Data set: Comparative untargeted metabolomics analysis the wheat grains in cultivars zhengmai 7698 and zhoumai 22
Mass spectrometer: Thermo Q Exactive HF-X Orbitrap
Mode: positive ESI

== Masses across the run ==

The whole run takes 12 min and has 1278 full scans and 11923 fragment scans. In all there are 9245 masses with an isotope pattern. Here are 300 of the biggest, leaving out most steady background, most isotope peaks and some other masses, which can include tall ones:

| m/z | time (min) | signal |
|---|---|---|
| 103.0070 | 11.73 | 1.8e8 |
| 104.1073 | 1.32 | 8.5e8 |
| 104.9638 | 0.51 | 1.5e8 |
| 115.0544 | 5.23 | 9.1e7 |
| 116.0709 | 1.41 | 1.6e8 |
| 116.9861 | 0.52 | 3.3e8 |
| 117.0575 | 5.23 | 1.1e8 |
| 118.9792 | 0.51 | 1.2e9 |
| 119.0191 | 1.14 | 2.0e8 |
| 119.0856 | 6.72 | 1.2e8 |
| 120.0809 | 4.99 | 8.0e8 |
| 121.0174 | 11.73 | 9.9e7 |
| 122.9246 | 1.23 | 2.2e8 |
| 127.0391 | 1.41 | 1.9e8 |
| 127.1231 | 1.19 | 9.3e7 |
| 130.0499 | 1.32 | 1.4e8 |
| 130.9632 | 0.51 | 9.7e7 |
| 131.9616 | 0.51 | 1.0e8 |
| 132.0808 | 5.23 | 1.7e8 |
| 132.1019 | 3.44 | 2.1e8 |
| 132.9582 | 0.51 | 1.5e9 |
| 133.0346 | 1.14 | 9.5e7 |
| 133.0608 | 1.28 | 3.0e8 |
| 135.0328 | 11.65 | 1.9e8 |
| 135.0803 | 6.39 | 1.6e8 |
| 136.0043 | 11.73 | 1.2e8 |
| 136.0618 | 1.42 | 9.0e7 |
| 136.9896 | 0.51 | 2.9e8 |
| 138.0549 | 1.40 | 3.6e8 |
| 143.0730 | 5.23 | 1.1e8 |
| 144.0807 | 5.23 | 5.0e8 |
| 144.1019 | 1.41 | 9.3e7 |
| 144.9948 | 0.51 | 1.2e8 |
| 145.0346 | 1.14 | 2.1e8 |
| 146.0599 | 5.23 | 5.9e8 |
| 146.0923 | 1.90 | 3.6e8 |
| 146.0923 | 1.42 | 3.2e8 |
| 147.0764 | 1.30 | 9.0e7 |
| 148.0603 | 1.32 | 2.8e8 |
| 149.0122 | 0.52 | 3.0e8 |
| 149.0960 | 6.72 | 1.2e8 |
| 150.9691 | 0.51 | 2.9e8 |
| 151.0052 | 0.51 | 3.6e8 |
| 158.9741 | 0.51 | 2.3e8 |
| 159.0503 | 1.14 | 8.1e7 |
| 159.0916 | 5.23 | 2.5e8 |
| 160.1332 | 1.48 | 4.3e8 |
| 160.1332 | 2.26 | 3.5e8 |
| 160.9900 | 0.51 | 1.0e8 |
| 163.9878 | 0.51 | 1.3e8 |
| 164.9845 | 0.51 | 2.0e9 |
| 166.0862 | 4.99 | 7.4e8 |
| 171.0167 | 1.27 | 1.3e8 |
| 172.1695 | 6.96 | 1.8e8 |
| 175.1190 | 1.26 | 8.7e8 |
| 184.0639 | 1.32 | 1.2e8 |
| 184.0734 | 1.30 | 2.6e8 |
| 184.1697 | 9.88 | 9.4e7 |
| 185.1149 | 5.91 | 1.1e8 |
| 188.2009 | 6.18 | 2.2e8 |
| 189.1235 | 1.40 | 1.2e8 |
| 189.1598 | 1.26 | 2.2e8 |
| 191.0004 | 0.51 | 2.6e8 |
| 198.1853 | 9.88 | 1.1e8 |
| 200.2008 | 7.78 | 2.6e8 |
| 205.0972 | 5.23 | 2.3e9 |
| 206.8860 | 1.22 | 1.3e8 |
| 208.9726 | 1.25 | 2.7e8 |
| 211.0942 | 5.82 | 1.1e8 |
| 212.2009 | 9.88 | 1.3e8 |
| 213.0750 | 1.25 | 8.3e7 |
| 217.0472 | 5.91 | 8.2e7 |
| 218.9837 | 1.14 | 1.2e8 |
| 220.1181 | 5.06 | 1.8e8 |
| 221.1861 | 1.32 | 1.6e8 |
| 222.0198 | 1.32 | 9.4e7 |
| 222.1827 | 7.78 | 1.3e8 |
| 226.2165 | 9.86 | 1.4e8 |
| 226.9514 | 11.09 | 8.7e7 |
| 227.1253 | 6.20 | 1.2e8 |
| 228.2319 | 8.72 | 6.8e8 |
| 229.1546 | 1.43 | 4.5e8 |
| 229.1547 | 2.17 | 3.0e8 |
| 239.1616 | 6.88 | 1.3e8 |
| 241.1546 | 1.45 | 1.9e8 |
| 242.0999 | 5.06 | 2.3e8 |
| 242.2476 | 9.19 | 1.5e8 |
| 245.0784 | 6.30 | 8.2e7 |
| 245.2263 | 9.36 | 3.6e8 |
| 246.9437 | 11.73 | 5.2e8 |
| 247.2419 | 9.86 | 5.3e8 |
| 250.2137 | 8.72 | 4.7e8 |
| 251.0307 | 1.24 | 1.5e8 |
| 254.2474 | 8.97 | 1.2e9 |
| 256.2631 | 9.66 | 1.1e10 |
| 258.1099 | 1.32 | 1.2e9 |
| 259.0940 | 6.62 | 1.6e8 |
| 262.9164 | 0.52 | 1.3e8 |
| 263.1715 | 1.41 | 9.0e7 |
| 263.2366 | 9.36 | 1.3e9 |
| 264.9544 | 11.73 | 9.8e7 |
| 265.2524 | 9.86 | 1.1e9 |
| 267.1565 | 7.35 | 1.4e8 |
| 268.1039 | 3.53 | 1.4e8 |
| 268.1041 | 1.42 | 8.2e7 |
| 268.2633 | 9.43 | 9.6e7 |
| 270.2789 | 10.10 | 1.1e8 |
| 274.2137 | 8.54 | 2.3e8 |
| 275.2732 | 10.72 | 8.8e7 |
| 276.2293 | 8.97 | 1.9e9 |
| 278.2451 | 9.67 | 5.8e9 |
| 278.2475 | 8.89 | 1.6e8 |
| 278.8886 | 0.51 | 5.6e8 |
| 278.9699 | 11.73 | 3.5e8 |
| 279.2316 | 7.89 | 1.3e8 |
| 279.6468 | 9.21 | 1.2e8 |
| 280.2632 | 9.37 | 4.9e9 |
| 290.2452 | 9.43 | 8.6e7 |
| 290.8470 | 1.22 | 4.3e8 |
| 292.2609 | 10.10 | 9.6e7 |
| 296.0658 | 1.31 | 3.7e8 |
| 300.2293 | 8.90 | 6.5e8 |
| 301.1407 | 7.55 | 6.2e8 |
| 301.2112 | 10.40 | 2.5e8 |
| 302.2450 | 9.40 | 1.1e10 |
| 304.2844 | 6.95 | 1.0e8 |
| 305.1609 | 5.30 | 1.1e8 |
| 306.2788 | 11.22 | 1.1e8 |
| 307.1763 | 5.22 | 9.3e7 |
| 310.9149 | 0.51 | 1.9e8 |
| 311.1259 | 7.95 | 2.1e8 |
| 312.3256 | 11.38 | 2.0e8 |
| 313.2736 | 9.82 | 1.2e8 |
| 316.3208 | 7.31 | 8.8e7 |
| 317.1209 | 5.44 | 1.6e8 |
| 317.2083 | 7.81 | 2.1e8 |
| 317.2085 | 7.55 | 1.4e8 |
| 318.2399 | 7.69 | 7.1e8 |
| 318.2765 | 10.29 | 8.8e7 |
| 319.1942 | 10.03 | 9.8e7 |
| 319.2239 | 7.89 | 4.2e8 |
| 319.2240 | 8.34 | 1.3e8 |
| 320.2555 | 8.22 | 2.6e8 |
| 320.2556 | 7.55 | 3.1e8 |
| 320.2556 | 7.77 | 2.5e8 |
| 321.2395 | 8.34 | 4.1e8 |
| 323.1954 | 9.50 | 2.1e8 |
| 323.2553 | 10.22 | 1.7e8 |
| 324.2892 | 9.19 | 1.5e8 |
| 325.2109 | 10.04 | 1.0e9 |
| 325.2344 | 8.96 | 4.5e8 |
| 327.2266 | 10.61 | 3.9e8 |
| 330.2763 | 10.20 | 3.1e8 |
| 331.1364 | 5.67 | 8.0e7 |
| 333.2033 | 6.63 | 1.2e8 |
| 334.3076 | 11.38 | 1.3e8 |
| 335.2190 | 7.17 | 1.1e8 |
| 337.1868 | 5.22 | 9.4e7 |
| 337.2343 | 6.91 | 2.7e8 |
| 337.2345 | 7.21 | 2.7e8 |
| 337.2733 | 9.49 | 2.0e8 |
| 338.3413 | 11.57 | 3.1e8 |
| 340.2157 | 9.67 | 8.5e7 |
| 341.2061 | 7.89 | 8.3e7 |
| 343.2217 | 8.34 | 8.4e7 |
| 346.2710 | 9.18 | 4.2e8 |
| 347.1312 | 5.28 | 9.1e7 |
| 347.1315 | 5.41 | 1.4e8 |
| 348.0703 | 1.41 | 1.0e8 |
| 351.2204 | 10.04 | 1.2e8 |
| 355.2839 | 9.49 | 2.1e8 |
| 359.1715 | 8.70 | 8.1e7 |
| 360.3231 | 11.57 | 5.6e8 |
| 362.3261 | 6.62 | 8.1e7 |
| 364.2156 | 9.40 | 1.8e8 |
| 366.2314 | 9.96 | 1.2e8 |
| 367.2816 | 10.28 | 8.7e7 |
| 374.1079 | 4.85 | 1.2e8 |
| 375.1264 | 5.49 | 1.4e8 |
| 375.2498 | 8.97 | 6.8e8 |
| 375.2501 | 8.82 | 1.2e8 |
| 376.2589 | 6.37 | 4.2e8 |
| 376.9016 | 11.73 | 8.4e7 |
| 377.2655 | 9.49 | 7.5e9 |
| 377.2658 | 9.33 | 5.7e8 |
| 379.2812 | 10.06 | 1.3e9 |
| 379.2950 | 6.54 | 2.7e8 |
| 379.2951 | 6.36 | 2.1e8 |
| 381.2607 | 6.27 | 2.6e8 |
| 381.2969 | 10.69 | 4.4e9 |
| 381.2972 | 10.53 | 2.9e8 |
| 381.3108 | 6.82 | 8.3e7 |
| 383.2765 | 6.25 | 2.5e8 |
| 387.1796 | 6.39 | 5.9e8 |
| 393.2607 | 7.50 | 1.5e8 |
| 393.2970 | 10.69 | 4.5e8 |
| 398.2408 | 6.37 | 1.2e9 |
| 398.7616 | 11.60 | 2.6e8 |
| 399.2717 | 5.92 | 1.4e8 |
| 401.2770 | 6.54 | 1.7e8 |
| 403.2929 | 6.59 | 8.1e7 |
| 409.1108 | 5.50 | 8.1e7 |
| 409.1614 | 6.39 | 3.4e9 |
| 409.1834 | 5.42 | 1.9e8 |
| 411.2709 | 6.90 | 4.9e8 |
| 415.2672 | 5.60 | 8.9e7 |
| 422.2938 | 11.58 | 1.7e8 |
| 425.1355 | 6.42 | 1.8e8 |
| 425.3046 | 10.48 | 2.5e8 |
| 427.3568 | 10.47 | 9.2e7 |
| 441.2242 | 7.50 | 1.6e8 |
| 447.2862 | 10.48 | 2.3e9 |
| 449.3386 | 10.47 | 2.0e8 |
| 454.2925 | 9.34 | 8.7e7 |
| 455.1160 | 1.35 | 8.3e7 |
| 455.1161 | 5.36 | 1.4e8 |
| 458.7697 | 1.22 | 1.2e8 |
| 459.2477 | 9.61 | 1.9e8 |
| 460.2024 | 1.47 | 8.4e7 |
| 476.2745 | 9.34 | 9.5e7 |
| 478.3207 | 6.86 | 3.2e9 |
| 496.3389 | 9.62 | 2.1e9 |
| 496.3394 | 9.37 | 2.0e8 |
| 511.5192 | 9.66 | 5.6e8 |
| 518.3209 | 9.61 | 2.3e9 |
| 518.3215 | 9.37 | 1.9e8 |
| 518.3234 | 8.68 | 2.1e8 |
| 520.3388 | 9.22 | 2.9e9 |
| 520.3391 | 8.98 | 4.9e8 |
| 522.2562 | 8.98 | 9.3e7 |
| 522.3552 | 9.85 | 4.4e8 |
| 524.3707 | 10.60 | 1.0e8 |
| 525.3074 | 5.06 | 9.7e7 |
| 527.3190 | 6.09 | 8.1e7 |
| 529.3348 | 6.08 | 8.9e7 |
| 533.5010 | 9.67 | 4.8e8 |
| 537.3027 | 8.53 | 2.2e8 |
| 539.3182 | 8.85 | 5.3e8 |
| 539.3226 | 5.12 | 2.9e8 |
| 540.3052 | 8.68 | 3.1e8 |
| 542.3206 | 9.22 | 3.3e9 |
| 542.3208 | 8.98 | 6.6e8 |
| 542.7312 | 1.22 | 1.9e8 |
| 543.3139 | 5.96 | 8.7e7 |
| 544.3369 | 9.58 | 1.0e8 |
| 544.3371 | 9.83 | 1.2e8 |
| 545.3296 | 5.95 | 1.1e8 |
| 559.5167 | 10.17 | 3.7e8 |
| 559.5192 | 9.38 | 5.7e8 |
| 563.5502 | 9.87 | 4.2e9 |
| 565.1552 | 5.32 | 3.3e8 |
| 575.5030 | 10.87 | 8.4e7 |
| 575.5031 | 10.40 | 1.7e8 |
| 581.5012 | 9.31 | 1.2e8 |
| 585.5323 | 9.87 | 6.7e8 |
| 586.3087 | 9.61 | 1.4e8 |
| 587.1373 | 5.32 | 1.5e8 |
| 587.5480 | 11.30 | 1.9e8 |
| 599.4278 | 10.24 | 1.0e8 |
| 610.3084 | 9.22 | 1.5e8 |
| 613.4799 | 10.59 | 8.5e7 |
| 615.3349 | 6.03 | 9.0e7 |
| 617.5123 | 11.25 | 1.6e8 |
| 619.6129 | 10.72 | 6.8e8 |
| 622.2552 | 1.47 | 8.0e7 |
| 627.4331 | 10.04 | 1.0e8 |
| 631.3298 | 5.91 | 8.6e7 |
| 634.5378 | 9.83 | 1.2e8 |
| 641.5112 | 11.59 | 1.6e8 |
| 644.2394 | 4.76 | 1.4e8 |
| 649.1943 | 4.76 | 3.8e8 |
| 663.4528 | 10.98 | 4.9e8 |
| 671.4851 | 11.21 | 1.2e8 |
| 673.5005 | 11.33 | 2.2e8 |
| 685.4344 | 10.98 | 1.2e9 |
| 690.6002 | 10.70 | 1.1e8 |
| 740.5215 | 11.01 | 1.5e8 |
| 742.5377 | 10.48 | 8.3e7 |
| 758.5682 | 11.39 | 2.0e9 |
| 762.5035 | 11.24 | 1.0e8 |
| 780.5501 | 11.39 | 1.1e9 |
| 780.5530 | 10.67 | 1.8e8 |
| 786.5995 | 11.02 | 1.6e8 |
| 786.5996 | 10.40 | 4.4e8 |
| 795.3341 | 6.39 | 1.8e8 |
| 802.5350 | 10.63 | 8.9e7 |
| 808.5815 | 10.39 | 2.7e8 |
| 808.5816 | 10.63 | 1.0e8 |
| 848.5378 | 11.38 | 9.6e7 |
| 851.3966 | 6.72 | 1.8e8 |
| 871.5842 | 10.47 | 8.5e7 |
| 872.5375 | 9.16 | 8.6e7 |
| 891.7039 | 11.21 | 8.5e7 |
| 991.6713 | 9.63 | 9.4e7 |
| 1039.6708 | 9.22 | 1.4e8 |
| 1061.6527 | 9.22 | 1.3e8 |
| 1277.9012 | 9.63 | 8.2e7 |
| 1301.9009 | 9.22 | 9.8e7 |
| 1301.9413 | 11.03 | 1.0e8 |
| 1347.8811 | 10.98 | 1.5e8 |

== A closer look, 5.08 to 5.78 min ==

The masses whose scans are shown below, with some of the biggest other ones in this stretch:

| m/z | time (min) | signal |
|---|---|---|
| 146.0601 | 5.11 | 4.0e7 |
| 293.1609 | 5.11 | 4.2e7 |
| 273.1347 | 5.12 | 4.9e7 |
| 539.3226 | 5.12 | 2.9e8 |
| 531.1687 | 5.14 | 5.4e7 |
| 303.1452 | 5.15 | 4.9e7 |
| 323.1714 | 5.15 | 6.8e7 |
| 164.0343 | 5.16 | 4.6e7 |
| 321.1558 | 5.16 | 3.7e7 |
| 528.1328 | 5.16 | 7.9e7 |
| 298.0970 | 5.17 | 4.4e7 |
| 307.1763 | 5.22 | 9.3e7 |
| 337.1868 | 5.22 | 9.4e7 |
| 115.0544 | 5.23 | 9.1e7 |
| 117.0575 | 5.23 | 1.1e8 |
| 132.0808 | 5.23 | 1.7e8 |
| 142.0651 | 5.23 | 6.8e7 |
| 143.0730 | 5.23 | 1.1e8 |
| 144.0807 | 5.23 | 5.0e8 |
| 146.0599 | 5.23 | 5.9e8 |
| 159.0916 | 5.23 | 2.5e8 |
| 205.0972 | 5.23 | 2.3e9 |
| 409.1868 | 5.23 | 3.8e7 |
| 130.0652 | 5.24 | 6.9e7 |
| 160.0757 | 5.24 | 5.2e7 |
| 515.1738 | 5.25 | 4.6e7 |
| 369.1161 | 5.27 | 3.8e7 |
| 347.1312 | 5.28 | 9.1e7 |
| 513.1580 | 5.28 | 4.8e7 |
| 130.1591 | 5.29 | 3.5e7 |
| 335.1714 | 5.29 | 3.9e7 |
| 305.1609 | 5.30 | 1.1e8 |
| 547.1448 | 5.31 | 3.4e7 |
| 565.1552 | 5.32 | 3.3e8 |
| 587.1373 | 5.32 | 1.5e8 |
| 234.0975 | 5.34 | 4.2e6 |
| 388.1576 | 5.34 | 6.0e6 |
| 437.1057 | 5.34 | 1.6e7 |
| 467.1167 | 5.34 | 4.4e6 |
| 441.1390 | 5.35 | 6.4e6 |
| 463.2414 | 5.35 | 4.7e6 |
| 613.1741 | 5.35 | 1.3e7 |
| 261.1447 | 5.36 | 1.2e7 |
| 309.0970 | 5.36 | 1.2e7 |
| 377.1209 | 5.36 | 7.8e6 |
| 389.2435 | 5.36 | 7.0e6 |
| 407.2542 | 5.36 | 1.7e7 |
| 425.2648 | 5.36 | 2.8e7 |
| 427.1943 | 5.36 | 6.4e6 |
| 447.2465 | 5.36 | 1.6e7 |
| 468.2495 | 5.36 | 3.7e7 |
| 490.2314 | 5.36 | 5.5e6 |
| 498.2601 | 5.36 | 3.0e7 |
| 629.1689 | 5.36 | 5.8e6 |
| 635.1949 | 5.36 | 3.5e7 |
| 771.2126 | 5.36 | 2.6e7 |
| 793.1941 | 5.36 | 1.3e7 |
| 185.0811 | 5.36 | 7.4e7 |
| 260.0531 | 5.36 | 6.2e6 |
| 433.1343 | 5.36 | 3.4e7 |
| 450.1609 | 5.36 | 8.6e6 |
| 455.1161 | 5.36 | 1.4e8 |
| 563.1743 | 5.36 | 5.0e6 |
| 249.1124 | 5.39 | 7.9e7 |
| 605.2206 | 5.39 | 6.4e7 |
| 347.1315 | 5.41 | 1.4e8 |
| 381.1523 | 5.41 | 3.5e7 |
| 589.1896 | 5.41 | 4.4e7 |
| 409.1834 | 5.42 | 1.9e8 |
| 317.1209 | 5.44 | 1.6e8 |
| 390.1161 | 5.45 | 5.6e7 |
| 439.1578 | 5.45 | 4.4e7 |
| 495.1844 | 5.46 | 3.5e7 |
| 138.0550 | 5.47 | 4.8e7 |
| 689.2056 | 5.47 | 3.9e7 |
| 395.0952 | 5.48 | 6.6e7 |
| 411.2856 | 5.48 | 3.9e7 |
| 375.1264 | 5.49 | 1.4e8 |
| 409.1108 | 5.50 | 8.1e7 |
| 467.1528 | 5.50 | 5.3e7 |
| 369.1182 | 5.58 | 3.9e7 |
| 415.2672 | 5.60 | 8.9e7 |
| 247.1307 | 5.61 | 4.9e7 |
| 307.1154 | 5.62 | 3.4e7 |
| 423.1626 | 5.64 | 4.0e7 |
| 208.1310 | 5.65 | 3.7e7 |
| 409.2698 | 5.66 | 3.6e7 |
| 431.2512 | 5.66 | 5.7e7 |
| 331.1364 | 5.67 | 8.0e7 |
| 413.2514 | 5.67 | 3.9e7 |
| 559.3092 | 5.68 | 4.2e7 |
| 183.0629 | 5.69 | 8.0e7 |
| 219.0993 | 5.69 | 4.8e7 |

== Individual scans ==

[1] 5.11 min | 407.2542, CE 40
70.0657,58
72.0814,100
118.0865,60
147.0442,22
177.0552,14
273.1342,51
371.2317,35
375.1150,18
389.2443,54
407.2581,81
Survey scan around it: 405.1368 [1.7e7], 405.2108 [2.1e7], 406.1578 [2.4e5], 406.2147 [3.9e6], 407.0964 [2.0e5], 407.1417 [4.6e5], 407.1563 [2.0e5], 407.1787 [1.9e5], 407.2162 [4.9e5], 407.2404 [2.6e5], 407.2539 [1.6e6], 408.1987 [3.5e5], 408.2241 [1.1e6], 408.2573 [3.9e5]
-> Neutral losses: H2O to 389.2443. Low-mass fragments fit 118.0865 C5H12NO2+, 72.0814 C4H10N+, 70.0657 C4H8N+. The spectrum may be mixed.

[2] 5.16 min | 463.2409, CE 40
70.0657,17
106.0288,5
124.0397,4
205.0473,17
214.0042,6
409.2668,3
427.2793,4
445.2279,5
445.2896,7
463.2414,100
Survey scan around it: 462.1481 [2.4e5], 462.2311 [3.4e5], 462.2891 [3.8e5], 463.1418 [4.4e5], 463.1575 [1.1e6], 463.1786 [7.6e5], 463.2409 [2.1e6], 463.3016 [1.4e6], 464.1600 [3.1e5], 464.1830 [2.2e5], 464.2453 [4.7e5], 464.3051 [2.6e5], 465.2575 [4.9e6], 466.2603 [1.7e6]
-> Low-mass fragments fit 124.0397 C6H6NO2+, 70.0657 C4H8N+. The spectrum may be mixed.

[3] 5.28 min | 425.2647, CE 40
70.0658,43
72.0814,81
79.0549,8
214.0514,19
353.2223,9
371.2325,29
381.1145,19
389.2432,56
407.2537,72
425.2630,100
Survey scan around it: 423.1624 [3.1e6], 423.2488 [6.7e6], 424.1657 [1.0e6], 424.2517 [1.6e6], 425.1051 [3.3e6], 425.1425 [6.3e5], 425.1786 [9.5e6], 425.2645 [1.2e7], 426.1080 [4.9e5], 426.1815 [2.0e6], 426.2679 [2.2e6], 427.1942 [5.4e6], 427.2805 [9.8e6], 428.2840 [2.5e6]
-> Likely formula C22H36N2O6 ([M+H]+, ion C22H37N2O6+). Confidence 0.90.
Peak assignments: 70.0658 C4H8N+; 72.0814 C4H10N+; 79.0549 C6H7+; 214.0514 C12H8NO3+; 353.2223 C22H29N2O2+; 371.2325 C22H31N2O3+ (loss of 3 H2O); 389.2432 C22H33N2O4+ (loss of 2 H2O); 407.2537 C22H35N2O5+ (loss of H2O); 425.2630 precursor

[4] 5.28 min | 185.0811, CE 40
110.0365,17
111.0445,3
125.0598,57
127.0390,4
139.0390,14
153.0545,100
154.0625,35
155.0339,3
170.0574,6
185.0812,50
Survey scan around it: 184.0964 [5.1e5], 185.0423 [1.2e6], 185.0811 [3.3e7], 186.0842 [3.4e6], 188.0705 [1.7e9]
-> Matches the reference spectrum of 3,4,5-Trimethoxyphenol. Formula C9H12O4, ion [M+H]+, structure COc1cc(O)cc(OC)c1OC. Regioisomers cannot be ruled out by MS2. Belongs to Benzenoids > Phenols.
Peak assignments: 110.0365 C6H6O2+•; 111.0445 C6H7O2+ (loss of C3H6O2); 125.0598 C7H9O2+ (loss of C2H4O2); 127.0390 C6H7O3+ (loss of C3H6O); 139.0390 C7H7O3+ (loss of C2H6O); 153.0545 C8H9O3+ (loss of CH4O); 154.0625 C8H10O3+•; 155.0339 C7H7O4+ (loss of C2H6); 185.0812 precursor

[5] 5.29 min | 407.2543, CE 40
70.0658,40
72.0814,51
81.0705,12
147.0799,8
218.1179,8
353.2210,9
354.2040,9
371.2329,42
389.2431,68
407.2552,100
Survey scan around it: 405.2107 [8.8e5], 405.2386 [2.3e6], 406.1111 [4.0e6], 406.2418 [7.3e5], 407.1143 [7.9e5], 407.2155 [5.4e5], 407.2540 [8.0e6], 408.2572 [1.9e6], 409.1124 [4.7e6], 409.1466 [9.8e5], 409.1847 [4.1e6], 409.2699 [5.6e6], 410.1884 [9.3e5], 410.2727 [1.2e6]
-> Appears at about the same time as scan 3, and together they fit one molecule, C22H36N2O6, as [M+H]+ there and [M+H-H2O]+ here. So this ion is probably C22H35N2O5+.
Peak assignments: 70.0658 C4H8N+; 72.0814 C4H10N+; 81.0705 C6H9+; 147.0799 C10H11O+; 218.1179 C13H16NO2+; 353.2210 C19H31NO5+•; 371.2329 C22H31N2O3+ (loss of 2 H2O); 389.2431 C22H33N2O4+ (loss of H2O); 407.2552 precursor

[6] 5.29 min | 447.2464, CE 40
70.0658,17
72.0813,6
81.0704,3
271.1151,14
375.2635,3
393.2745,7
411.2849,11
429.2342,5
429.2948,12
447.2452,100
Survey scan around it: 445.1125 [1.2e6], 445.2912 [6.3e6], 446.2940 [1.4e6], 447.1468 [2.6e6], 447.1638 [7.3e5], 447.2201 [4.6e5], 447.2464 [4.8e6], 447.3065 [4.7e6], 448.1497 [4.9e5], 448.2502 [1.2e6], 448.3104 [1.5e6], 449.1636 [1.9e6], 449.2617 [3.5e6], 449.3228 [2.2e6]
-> Elutes with scan 3, and the two masses fit one molecule, C22H36N2O6, as [M+H]+ there and [M+Na]+ here. The ion is then C22H36N2NaO6+.
Peak assignments: 70.0658 C4H8N+; 72.0813 C4H10N+; 81.0704 C6H9+; 271.1151 C11H20NaO6+; 447.2452 precursor

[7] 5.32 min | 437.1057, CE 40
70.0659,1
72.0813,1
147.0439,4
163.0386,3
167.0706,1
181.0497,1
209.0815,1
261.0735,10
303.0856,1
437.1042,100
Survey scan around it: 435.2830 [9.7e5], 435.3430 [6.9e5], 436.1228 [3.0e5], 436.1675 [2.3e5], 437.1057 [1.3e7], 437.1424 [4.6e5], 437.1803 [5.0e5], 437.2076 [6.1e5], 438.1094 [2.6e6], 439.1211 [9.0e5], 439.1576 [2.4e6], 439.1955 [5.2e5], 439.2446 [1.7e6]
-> Neutral losses: C6H8O6 to 261.0735. Low-mass fragments fit 72.0813 C4H10N+, 70.0659 C4H8N+.

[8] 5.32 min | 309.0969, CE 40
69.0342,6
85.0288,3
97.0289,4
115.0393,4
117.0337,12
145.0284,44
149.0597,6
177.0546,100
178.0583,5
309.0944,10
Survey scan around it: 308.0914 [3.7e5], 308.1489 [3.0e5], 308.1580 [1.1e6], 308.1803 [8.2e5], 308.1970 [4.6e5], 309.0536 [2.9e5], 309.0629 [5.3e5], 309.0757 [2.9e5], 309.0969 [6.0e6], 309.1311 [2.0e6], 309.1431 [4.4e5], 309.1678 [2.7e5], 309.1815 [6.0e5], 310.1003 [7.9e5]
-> Likely formula C15H16O7 ([M+H]+, ion C15H17O7+). Confidence 0.88. Likely class: Cinnamic acids and derivatives.
Peak assignments: 69.0342 C4H5O+; 97.0289 C5H5O2+; 117.0337 C8H5O+; 145.0284 C9H5O2+; 149.0597 C9H9O2+; 177.0546 C10H9O3+; 309.0944 precursor

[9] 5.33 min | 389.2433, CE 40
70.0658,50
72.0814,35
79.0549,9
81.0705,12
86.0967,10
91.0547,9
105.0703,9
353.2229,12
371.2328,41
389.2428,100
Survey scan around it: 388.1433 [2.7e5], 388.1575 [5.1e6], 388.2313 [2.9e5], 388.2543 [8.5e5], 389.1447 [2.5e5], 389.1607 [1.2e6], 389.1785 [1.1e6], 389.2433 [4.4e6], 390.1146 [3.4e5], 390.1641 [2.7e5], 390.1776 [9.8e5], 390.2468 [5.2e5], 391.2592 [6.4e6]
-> Comes out with scan 3, and together they fit one molecule, C22H36N2O6, as [M+H]+ there and [M+H-2H2O]+ here. So this ion is probably C22H33N2O4+.
Peak assignments: 70.0658 C4H8N+; 72.0814 C4H10N+; 79.0549 C6H7+; 81.0705 C6H9+; 86.0967 C5H12N+; 91.0547 C7H7+; 105.0703 C8H9+; 353.2229 C22H29N2O2+ (loss of 2 H2O); 371.2328 C22H31N2O3+ (loss of H2O); 389.2428 precursor

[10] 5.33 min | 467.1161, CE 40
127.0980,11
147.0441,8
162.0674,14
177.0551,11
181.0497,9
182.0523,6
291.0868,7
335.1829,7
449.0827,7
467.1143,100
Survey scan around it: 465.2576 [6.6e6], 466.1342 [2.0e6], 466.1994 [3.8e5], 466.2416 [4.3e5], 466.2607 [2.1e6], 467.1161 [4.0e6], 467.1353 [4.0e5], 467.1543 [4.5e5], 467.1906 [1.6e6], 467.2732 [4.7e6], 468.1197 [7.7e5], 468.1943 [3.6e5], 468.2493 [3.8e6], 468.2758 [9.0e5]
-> Low-mass fragments fit 127.0980 C5H11N4+. Formula candidates: C18H23N6O5S2+ 0.15. The spectrum may be mixed.

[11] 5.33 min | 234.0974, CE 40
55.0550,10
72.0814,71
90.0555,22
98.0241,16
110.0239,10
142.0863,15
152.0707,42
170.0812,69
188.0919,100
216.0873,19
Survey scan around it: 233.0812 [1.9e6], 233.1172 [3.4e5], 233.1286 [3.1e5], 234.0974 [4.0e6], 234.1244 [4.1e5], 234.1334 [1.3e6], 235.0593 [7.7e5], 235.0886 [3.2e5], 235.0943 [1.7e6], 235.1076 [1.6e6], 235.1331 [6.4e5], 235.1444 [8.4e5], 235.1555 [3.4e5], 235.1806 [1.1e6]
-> Tentatively CC(C)C(NC(=O)C(O)CC(=O)O)C(=O)O (C9H15NO6, [M+H]+). Confidence 0.54. Likely class: Carboxylic acids and derivatives.
Peak assignments: 55.0550 C4H7+; 72.0814 C4H10N+; 90.0555 C3H8NO2+; 98.0241 C4H4NO2+; 110.0239 C5H4NO2+; 142.0863 C7H12NO2+ (loss of C2H4O4); 152.0707 C8H10NO2+; 170.0812 C8H12NO3+ (loss of CH2O2 + H2O); 188.0919 C8H14NO4+ (loss of CH2O2); 216.0873 C9H14NO5+ (loss of H2O)
Chance of each structure for C9H15NO6 [M+H]+: CC(C)C(NC(=O)C(O)CC(=O)O)C(=O)O (0.54); CC(C)C(NC(=O)CC(O)C(=O)O)C(=O)O (0.15); something else (0.31)

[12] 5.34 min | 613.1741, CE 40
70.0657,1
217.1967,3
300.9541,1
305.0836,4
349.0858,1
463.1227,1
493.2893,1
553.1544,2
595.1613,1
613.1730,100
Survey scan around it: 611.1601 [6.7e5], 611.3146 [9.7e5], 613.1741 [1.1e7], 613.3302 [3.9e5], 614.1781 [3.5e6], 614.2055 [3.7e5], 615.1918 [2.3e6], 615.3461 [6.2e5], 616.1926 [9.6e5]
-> Neutral losses: C2H4O2 to 553.1544. Low-mass fragments fit 70.0657 C4H8N+. Formula candidates: C22H33N2O18+ 0.09.

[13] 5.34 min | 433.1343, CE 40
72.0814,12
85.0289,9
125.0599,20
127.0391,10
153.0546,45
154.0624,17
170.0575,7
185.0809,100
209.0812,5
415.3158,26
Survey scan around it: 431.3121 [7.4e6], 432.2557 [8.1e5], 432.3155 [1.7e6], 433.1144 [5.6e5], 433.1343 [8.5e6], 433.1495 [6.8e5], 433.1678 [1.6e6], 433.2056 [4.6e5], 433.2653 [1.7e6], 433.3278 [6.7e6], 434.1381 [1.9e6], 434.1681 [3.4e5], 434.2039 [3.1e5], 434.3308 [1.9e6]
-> Likely formula C18H24O12 ([M+H]+, ion C18H25O12+). Confidence 0.97.
Peak assignments: 85.0289 C4H5O2+; 125.0599 C7H9O2+; 127.0391 C6H7O3+; 153.0546 C8H9O3+; 154.0624 C8H10O3+•; 185.0809 C9H13O4+; 209.0812 C11H13O4+

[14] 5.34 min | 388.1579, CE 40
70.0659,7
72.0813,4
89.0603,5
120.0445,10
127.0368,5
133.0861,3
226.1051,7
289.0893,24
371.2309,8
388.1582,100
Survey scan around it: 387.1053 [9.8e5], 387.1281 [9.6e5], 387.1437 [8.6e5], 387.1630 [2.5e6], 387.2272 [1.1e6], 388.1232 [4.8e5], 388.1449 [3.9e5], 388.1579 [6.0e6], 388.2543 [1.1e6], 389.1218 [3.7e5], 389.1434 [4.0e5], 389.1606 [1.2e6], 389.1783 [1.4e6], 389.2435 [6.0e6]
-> Ion formula C15H27NNaO9+; adduct and structure open. This ion alone may not settle the call. Confidence 0.90.
Peak assignments: 70.0659 C4H8N+; 72.0813 C4H10N+; 89.0603 C4H9O2+; 120.0445 C7H6NO+; 127.0368 C4H8NaO3+; 133.0861 C6H13O3+; 226.1051 C9H17NNaO4+; 289.0893 C10H18NaO8+ (loss of C5H9NO); 388.1582 precursor

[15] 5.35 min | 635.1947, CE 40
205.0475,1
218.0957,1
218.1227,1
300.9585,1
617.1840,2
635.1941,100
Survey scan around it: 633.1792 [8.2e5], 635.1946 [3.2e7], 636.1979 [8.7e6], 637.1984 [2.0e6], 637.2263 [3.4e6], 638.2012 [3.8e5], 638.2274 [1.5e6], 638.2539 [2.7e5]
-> Ion formula C28H36NaO15+; adduct and structure open. Confidence 0.96.
Peak assignments: 205.0475 C9H10NaO4+; 617.1840 C28H34NaO14+ (loss of H2O); 635.1941 precursor

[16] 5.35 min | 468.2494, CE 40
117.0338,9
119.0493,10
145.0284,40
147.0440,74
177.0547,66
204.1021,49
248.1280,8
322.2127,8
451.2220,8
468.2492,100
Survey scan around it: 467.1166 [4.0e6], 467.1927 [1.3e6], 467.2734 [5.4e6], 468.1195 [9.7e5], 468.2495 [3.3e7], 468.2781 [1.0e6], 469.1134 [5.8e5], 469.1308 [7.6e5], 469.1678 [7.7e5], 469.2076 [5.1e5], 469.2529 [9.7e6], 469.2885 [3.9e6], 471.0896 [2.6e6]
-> Ion formula C26H34N3O5+; adduct and structure open. Confidence 1.00.
Peak assignments: 117.0338 C8H5O+; 119.0493 C8H7O+; 145.0284 C9H5O2+; 147.0440 C9H7O2+; 177.0547 C10H9O3+; 204.1021 C12H14NO2+; 248.1280 C14H18NO3+; 322.2127 C17H28N3O3+; 451.2220 C26H31N2O5+ (loss of NH3); 468.2492 precursor

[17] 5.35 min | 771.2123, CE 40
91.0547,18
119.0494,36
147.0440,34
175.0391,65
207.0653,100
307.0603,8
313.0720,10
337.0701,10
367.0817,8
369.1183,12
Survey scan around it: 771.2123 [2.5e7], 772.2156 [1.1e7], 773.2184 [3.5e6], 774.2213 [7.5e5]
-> Ion formula C37H39O18+; adduct and structure open. Confidence 0.99. Likely class: Flavonoids.
Peak assignments: 91.0547 C7H7+; 119.0494 C8H7O+; 147.0440 C9H7O2+; 175.0391 C10H7O3+; 207.0653 C11H11O4+; 307.0603 C18H11O5+; 313.0720 C17H13O6+; 337.0701 C19H13O6+; 367.0817 C20H15O7+; 369.1183 C17H21O9+

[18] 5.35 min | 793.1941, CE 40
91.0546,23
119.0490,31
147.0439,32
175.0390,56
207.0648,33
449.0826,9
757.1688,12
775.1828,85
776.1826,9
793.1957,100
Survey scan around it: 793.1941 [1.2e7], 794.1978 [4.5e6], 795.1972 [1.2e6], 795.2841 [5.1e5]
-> [M+Na]+ of C37H38O18; a weak lead is COc1cc(C=CC(=O)OC2C(c3c(O)c(C4OCC(O)C(O)C4O)c(O)c4c(=O)cc(-c5ccc(O)cc5)oc34)OC(CO)C(O)C2O)cc(OC)c1O or something close to it. Confidence 0.52. Likely class: Flavonoids.
Peak assignments: 91.0546 C7H7+; 119.0490 C8H7O+; 147.0439 C9H7O2+; 175.0390 C10H7O3+; 207.0648 C11H11O4+; 775.1828 C37H36NaO17+ (loss of H2O); 793.1957 precursor

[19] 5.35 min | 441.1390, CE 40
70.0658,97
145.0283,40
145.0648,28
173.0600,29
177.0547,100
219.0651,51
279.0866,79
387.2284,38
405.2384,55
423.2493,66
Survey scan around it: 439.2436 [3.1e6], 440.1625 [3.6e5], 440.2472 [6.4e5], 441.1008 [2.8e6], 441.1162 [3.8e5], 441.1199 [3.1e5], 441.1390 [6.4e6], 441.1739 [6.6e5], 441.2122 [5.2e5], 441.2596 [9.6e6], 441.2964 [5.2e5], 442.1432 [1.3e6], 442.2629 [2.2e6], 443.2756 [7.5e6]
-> Neutral losses: C6H10O5 to 279.0866. Low-mass fragments fit 70.0658 C4H8N+. The spectrum may be mixed.

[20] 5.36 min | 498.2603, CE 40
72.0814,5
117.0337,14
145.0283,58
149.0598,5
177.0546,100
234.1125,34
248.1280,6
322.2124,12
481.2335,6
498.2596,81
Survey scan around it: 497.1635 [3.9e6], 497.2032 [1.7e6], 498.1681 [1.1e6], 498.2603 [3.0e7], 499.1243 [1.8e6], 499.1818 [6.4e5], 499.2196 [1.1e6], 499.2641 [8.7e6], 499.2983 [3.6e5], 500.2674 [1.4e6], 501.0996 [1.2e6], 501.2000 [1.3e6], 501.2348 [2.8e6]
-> Level 3: C27H35N3O6 | [M+H]+ | Di-feruloyl-spermidine or isomer | COc1cc(C=CC(=O)NCCCCNCCCNC(=O)C=Cc2ccc(O)c(OC)c2)ccc1O. Belongs to Phenols.
Peak assignments: 145.0283 C9H5O2+; 177.0546 C10H9O3+; 234.1125 C13H16NO3+; 322.2124 C17H28N3O3+; 498.2596 precursor

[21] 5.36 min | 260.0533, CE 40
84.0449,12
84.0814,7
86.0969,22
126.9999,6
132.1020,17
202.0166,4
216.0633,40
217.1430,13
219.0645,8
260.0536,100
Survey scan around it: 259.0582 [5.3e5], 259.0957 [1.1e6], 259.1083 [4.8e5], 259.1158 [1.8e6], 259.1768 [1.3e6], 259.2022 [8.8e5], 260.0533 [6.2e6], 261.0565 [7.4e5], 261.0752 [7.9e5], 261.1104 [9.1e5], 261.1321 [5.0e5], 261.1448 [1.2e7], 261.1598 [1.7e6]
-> Neutral losses: CO2 to 216.0633. Low-mass fragments fit 84.0449 C4H6NO+.

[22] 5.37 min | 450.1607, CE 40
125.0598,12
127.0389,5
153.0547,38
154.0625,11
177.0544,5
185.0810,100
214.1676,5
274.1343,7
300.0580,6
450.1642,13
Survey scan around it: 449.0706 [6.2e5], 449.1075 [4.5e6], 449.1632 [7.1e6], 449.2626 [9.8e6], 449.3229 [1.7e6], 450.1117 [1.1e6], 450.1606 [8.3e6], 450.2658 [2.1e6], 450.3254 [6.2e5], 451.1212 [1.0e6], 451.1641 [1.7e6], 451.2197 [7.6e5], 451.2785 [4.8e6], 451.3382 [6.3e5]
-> Comes out with scan 13, and together they fit one molecule, C18H24O12, as [M+H]+ there and [M+NH4]+ here. The ion is then C18H28NO12+.
Peak assignments: 125.0598 C7H9O2+; 127.0389 C6H7O3+; 153.0547 C8H9O3+; 154.0625 C8H10O3+•; 177.0544 C10H9O3+; 185.0810 C9H13O4+; 300.0580 C8H14NO11+; 450.1642 precursor

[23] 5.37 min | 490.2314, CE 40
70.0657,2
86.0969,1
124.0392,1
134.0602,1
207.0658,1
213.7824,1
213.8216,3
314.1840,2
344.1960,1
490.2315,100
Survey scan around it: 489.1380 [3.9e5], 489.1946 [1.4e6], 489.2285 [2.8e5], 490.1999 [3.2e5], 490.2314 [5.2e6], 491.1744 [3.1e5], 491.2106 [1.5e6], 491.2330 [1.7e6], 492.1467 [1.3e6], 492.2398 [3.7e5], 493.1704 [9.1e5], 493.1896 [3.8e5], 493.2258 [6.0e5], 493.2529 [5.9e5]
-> Ion formula C26H33N3NaO5+; adduct and structure open. This ion alone may not settle the call. Confidence 0.98.
Peak assignments: 70.0657 C4H8N+; 86.0969 C5H12N+; 124.0392 C6H6NO2+; 134.0602 C8H8NO+; 207.0658 C11H11O4+; 314.1840 C16H25N3NaO2+; 344.1960 C17H27N3NaO3+; 490.2315 precursor

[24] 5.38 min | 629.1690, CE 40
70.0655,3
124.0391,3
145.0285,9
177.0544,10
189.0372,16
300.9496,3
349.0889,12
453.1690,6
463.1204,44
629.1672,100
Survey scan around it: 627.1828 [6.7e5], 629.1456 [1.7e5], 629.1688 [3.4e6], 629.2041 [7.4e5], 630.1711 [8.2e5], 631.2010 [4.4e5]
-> Low-mass fragments fit 70.0655 C4H8N+.

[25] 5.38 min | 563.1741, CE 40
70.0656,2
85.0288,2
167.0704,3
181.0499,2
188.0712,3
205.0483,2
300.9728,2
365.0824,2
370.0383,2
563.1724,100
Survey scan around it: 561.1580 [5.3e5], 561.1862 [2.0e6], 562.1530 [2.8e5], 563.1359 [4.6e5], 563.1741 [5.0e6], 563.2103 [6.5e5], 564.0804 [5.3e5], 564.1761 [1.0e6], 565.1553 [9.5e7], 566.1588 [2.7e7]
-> Low-mass fragments fit 85.0288 C4H5O2+, 70.0656 C4H8N+.

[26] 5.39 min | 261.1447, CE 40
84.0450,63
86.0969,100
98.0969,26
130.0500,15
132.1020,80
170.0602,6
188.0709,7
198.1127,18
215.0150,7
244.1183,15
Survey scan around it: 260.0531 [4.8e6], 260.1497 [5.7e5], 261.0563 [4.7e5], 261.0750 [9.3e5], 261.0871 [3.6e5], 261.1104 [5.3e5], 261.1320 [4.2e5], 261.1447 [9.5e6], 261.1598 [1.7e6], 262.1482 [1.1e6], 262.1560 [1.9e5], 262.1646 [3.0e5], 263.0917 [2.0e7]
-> Neutral formula C11H20N2O5 ([M+H]+); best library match gamma-Glutamylleucine, SMILES CC(C)CC(NC(=O)CCC(N)C(=O)O)C(=O)O. Regioisomers cannot be ruled out by MS2. Belongs to Organic acids and derivatives > Carboxylic acids and derivatives.
Peak assignments: 84.0450 C4H6NO+; 86.0969 C5H12N+; 130.0500 C5H8NO3+; 132.1020 C6H14NO2+; 198.1127 C10H16NO3+ (loss of CH5NO2); 244.1183 C11H18NO5+ (loss of NH3)

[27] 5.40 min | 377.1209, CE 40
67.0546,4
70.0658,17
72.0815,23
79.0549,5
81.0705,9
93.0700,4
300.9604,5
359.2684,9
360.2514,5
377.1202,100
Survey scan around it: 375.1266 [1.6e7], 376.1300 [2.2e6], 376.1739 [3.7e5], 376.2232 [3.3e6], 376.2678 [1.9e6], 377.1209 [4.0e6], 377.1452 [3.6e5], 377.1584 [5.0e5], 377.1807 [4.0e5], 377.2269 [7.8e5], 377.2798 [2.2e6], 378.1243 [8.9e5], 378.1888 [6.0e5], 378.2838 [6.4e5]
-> Low-mass fragments fit 93.0700 C7H9+, 81.0705 C6H9+, 79.0549 C6H7+, 72.0815 C4H10N+, 70.0658 C4H8N+, 67.0546 C5H7+. The spectrum may be mixed.

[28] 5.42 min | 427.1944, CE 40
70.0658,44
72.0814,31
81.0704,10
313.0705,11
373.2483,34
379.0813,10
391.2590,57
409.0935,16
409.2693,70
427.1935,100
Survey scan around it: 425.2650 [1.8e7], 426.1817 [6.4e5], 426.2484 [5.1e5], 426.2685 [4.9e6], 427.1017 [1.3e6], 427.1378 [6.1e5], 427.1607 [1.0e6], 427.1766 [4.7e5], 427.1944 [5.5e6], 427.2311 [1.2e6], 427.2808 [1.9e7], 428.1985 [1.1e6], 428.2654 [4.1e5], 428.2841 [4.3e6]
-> Low-mass fragments fit 81.0704 C6H9+, 72.0814 C4H10N+, 70.0658 C4H8N+. The spectrum may be mixed.

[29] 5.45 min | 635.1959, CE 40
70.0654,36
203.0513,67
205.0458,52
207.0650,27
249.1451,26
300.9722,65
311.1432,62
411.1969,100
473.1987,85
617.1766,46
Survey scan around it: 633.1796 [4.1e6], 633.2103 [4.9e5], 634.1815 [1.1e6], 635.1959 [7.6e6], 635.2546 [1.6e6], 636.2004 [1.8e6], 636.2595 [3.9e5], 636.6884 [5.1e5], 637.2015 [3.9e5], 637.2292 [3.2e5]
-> Low-mass fragments fit 70.0654 C4H8N+.

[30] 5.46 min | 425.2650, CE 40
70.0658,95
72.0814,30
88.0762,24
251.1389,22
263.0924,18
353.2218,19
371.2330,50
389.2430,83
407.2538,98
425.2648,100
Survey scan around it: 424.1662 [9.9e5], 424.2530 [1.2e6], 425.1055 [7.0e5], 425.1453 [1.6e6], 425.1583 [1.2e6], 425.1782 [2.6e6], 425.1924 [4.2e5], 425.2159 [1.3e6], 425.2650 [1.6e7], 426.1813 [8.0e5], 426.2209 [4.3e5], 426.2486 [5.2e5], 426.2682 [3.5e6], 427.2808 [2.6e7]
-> Likely formula C22H36N2O6 ([M+H]+, ion C22H37N2O6+). Confidence 0.90.
Peak assignments: 70.0658 C4H8N+; 72.0814 C4H10N+; 88.0762 C4H10NO+; 251.1389 C13H19N2O3+; 353.2218 C22H29N2O2+; 371.2330 C22H31N2O3+ (loss of 3 H2O); 389.2430 C22H33N2O4+ (loss of 2 H2O); 407.2538 C22H35N2O5+ (loss of H2O); 425.2648 precursor

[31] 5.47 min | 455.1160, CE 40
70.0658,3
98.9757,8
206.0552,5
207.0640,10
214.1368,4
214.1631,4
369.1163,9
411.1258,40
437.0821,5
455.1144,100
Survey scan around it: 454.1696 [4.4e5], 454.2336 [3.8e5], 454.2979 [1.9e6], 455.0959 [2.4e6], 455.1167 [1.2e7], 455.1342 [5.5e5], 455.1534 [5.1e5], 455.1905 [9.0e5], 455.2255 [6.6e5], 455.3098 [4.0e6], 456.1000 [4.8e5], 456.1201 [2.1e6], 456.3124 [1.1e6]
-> Appears at about the same time as scan 13, and the two masses fit one molecule, C18H24O12, as [M+H]+ there and [M+Na]+ here. Without that clue: Neutral losses: C3H2O3 to 369.1163. Low-mass fragments fit 70.0658 C4H8N+.

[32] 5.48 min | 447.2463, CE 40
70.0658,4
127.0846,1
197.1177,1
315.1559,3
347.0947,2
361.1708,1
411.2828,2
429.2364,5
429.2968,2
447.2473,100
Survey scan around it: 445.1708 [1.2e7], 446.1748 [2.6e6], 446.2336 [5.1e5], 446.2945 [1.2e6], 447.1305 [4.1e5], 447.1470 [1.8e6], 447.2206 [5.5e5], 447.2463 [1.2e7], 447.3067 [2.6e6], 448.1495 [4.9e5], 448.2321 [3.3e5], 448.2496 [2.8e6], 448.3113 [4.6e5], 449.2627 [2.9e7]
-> Appears at about the same time as scan 3, and together they fit one molecule, C22H36N2O6, as [M+H]+ there and [M+Na]+ here. That would make the ion C22H36N2NaO6+.
Peak assignments: 70.0658 C4H8N+; 127.0846 C4H12N2NaO+; 197.1177 C11H17O3+; 315.1559 C14H23N2O6+; 429.2364 C22H34N2NaO5+ (loss of H2O); 447.2473 precursor

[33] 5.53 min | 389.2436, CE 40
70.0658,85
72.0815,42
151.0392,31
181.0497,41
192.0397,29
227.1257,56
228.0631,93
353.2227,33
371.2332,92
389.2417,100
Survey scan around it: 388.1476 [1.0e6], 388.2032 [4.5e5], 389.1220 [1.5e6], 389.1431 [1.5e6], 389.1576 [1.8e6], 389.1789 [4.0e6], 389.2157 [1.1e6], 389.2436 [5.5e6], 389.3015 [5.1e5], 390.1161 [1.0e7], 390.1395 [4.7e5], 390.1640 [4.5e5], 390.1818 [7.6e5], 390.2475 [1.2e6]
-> This mass peaks at the same time as that of scan 3, and together they fit one molecule, C22H36N2O6, as [M+H]+ there and [M+H-2H2O]+ here. So this ion is probably C22H33N2O4+.
Peak assignments: 70.0658 C4H8N+; 72.0815 C4H10N+; 151.0392 C8H7O3+; 181.0497 C9H9O4+; 353.2227 C22H29N2O2+ (loss of 2 H2O); 371.2332 C22H31N2O3+ (loss of H2O); 389.2417 precursor

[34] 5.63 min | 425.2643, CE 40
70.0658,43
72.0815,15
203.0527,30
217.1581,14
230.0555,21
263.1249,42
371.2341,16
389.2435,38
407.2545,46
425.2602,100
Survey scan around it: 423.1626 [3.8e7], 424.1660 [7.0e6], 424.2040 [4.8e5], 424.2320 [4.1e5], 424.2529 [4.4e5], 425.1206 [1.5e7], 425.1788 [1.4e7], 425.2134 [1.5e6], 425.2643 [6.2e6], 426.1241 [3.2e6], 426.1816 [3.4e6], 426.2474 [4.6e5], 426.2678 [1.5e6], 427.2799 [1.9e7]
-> Likely formula C22H36N2O6 ([M+H]+, ion C22H37N2O6+). Confidence 0.77. The spectrum may be mixed.
Peak assignments: 70.0658 C4H8N+; 72.0815 C4H10N+; 263.1249 C10H19N2O6+; 371.2341 C22H31N2O3+ (loss of 3 H2O); 389.2435 C22H33N2O4+ (loss of 2 H2O); 407.2545 C22H35N2O5+ (loss of H2O)

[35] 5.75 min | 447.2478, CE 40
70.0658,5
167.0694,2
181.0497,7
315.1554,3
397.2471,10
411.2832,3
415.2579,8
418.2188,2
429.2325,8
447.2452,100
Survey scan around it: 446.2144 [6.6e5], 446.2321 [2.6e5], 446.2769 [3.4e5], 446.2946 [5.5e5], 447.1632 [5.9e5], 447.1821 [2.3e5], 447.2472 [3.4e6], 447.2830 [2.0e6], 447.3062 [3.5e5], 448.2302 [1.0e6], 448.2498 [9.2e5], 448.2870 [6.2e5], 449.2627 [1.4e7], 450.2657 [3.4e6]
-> This mass peaks at the same time as that of scan 3, and the two masses fit one molecule, C22H36N2O6, as [M+H]+ there and [M+Na]+ here. So this ion is probably C22H36N2NaO6+.
Peak assignments: 70.0658 C4H8N+; 181.0497 C9H9O4+; 315.1554 C14H23N2O6+; 447.2452 precursor

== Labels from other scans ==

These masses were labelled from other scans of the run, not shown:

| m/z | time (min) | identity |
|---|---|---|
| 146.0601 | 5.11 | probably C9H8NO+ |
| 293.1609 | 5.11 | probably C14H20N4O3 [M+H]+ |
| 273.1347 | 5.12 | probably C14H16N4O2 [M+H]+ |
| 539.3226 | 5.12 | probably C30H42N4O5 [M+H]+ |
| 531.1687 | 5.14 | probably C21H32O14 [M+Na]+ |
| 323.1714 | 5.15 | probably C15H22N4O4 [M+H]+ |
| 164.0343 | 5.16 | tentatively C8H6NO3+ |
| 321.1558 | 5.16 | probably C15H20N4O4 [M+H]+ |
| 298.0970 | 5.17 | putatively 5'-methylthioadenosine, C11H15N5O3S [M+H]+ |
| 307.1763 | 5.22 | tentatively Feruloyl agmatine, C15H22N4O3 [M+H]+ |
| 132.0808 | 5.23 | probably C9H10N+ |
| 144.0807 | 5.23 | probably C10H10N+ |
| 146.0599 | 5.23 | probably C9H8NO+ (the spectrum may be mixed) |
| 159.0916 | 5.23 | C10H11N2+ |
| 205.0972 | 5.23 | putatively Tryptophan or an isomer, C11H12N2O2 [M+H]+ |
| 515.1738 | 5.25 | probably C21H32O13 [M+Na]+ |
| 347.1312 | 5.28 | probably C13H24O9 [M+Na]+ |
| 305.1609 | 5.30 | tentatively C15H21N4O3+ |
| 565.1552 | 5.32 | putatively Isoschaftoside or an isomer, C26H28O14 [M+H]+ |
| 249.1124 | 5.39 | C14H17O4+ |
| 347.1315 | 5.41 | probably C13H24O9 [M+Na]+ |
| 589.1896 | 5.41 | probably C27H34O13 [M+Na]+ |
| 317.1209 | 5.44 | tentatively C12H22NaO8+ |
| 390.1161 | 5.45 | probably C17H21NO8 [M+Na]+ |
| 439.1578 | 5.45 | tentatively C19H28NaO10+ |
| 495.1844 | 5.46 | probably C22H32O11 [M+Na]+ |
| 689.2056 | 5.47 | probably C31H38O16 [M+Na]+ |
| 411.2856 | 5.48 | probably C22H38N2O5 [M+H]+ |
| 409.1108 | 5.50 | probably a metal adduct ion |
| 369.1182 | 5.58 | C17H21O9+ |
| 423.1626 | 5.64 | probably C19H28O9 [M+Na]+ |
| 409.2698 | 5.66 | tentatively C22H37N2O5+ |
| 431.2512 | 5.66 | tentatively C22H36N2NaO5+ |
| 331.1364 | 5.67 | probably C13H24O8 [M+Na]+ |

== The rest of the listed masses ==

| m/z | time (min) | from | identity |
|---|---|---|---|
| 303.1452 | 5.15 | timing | probably [M+H-H2O]+ of the molecule that gives 321.1558 (C15H20N4O4) |
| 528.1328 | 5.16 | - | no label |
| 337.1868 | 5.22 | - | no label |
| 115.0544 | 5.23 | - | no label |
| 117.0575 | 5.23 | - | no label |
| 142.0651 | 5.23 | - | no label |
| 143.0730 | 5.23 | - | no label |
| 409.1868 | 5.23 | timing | probably [2M+H]+ of the molecule that gives 205.0972 (putatively Tryptophan or an isomer) |
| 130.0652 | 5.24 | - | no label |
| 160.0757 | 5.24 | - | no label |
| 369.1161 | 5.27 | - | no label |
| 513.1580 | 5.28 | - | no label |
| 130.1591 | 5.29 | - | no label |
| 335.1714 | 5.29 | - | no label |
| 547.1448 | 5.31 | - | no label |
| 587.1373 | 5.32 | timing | probably [M+Na]+ of the molecule that gives 565.1552 (putatively Isoschaftoside or an isomer) |
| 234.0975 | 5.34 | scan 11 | tentatively CC(C)C(NC(=O)C(O)CC(=O)O)C(=O)O, C9H15NO6 [M+H]+ |
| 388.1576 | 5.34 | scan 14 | probably C15H27NNaO9+ |
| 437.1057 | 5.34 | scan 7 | no label |
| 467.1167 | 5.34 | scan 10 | no label |
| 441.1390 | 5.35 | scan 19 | no label |
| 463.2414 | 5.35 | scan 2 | no label |
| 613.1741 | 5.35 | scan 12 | no label |
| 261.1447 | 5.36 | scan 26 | putatively gamma-Glutamylleucine or an isomer, C11H20N2O5 [M+H]+ |
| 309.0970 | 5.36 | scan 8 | probably C15H16O7 [M+H]+ |
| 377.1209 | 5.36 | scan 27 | no label |
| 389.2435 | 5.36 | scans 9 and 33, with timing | probably [M+H-2H2O]+ of the molecule that gives 425.2648 (C22H36N2O6) |
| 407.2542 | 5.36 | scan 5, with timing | probably [M+H-H2O]+ of the molecule that gives 425.2648 (C22H36N2O6) |
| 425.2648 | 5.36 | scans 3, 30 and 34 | probably C22H36N2O6 [M+H]+ |
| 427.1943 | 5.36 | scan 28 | no label |
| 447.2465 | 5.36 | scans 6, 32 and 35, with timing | probably [M+Na]+ of the molecule that gives 425.2648 (C22H36N2O6) |
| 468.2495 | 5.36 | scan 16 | C26H34N3O5+ |
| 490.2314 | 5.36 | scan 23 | probably C26H33N3NaO5+ |
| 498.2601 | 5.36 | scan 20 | tentatively Di-feruloyl-spermidine or an isomer, C27H35N3O6 [M+H]+ |
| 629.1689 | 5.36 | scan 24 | no label |
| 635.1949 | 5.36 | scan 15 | C28H36NaO15+ |
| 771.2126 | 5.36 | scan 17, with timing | probably [M+H]+ of the molecule that gives 793.1941 (C37H38O18) |
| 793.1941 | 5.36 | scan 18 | tentatively COc1cc(C=CC(=O)OC2C(c3c(O)c(C4OCC(O)C(O)C4O)c(O)c4c(=O)cc(-c5ccc(O)cc5)oc34)OC(CO)C(O)C2O)cc(OC)c1O or an isomer, C37H38O18 [M+Na]+ |
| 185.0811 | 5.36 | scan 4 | putatively 3,4,5-Trimethoxyphenol, C9H12O4 [M+H]+ |
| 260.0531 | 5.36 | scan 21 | no label |
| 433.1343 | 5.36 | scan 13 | probably C18H24O12 [M+H]+ |
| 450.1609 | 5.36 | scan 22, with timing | probably [M+NH4]+ of the molecule that gives 433.1343 (C18H24O12) |
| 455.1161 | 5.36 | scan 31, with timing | probably [M+Na]+ of the molecule that gives 433.1343 (C18H24O12) |
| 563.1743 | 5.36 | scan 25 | no label |
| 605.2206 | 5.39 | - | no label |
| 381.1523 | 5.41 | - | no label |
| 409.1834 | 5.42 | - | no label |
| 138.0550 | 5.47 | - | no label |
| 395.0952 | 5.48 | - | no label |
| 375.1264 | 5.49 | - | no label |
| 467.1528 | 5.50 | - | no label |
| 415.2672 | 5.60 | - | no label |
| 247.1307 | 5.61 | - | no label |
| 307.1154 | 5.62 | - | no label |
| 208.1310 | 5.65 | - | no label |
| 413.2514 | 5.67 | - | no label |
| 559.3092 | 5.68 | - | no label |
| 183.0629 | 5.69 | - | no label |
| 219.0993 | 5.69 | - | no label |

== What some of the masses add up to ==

- At 5.16 min, 2 masses probably come from one molecule, C15H20N4O4: 321.1558 [M+H]+ and 303.1452 [M+H-H2O]+.
- At 5.23 min, 2 masses probably come from one molecule, putatively Tryptophan or an isomer (C11H12N2O2): 205.0972 [M+H]+ and 409.1868 [2M+H]+.
- At 5.32 min, 2 masses probably come from one molecule, putatively Isoschaftoside or an isomer (C26H28O14): 565.1552 [M+H]+ and 587.1373 [M+Na]+.
- At 5.36 min, 2 masses probably come from one molecule, tentatively COc1cc(C=CC(=O)OC2C(c3c(O)c(C4OCC(O)C(O)C4O)c(O)c4c(=O)cc(-c5ccc(O)cc5)oc34)OC(CO)C(O)C2O)cc(OC)c1O or an isomer (C37H38O18): 793.1941 [M+Na]+ and 771.2126 [M+H]+.
- At 5.36 min, 4 masses probably come from one molecule, C22H36N2O6: 425.2648 [M+H]+, 447.2465 [M+Na]+, 407.2542 [M+H-H2O]+ and 389.2435 [M+H-2H2O]+.
- At 5.36 min, 3 masses probably come from one molecule, C18H24O12: 433.1343 [M+H]+, 455.1161 [M+Na]+ and 450.1609 [M+NH4]+.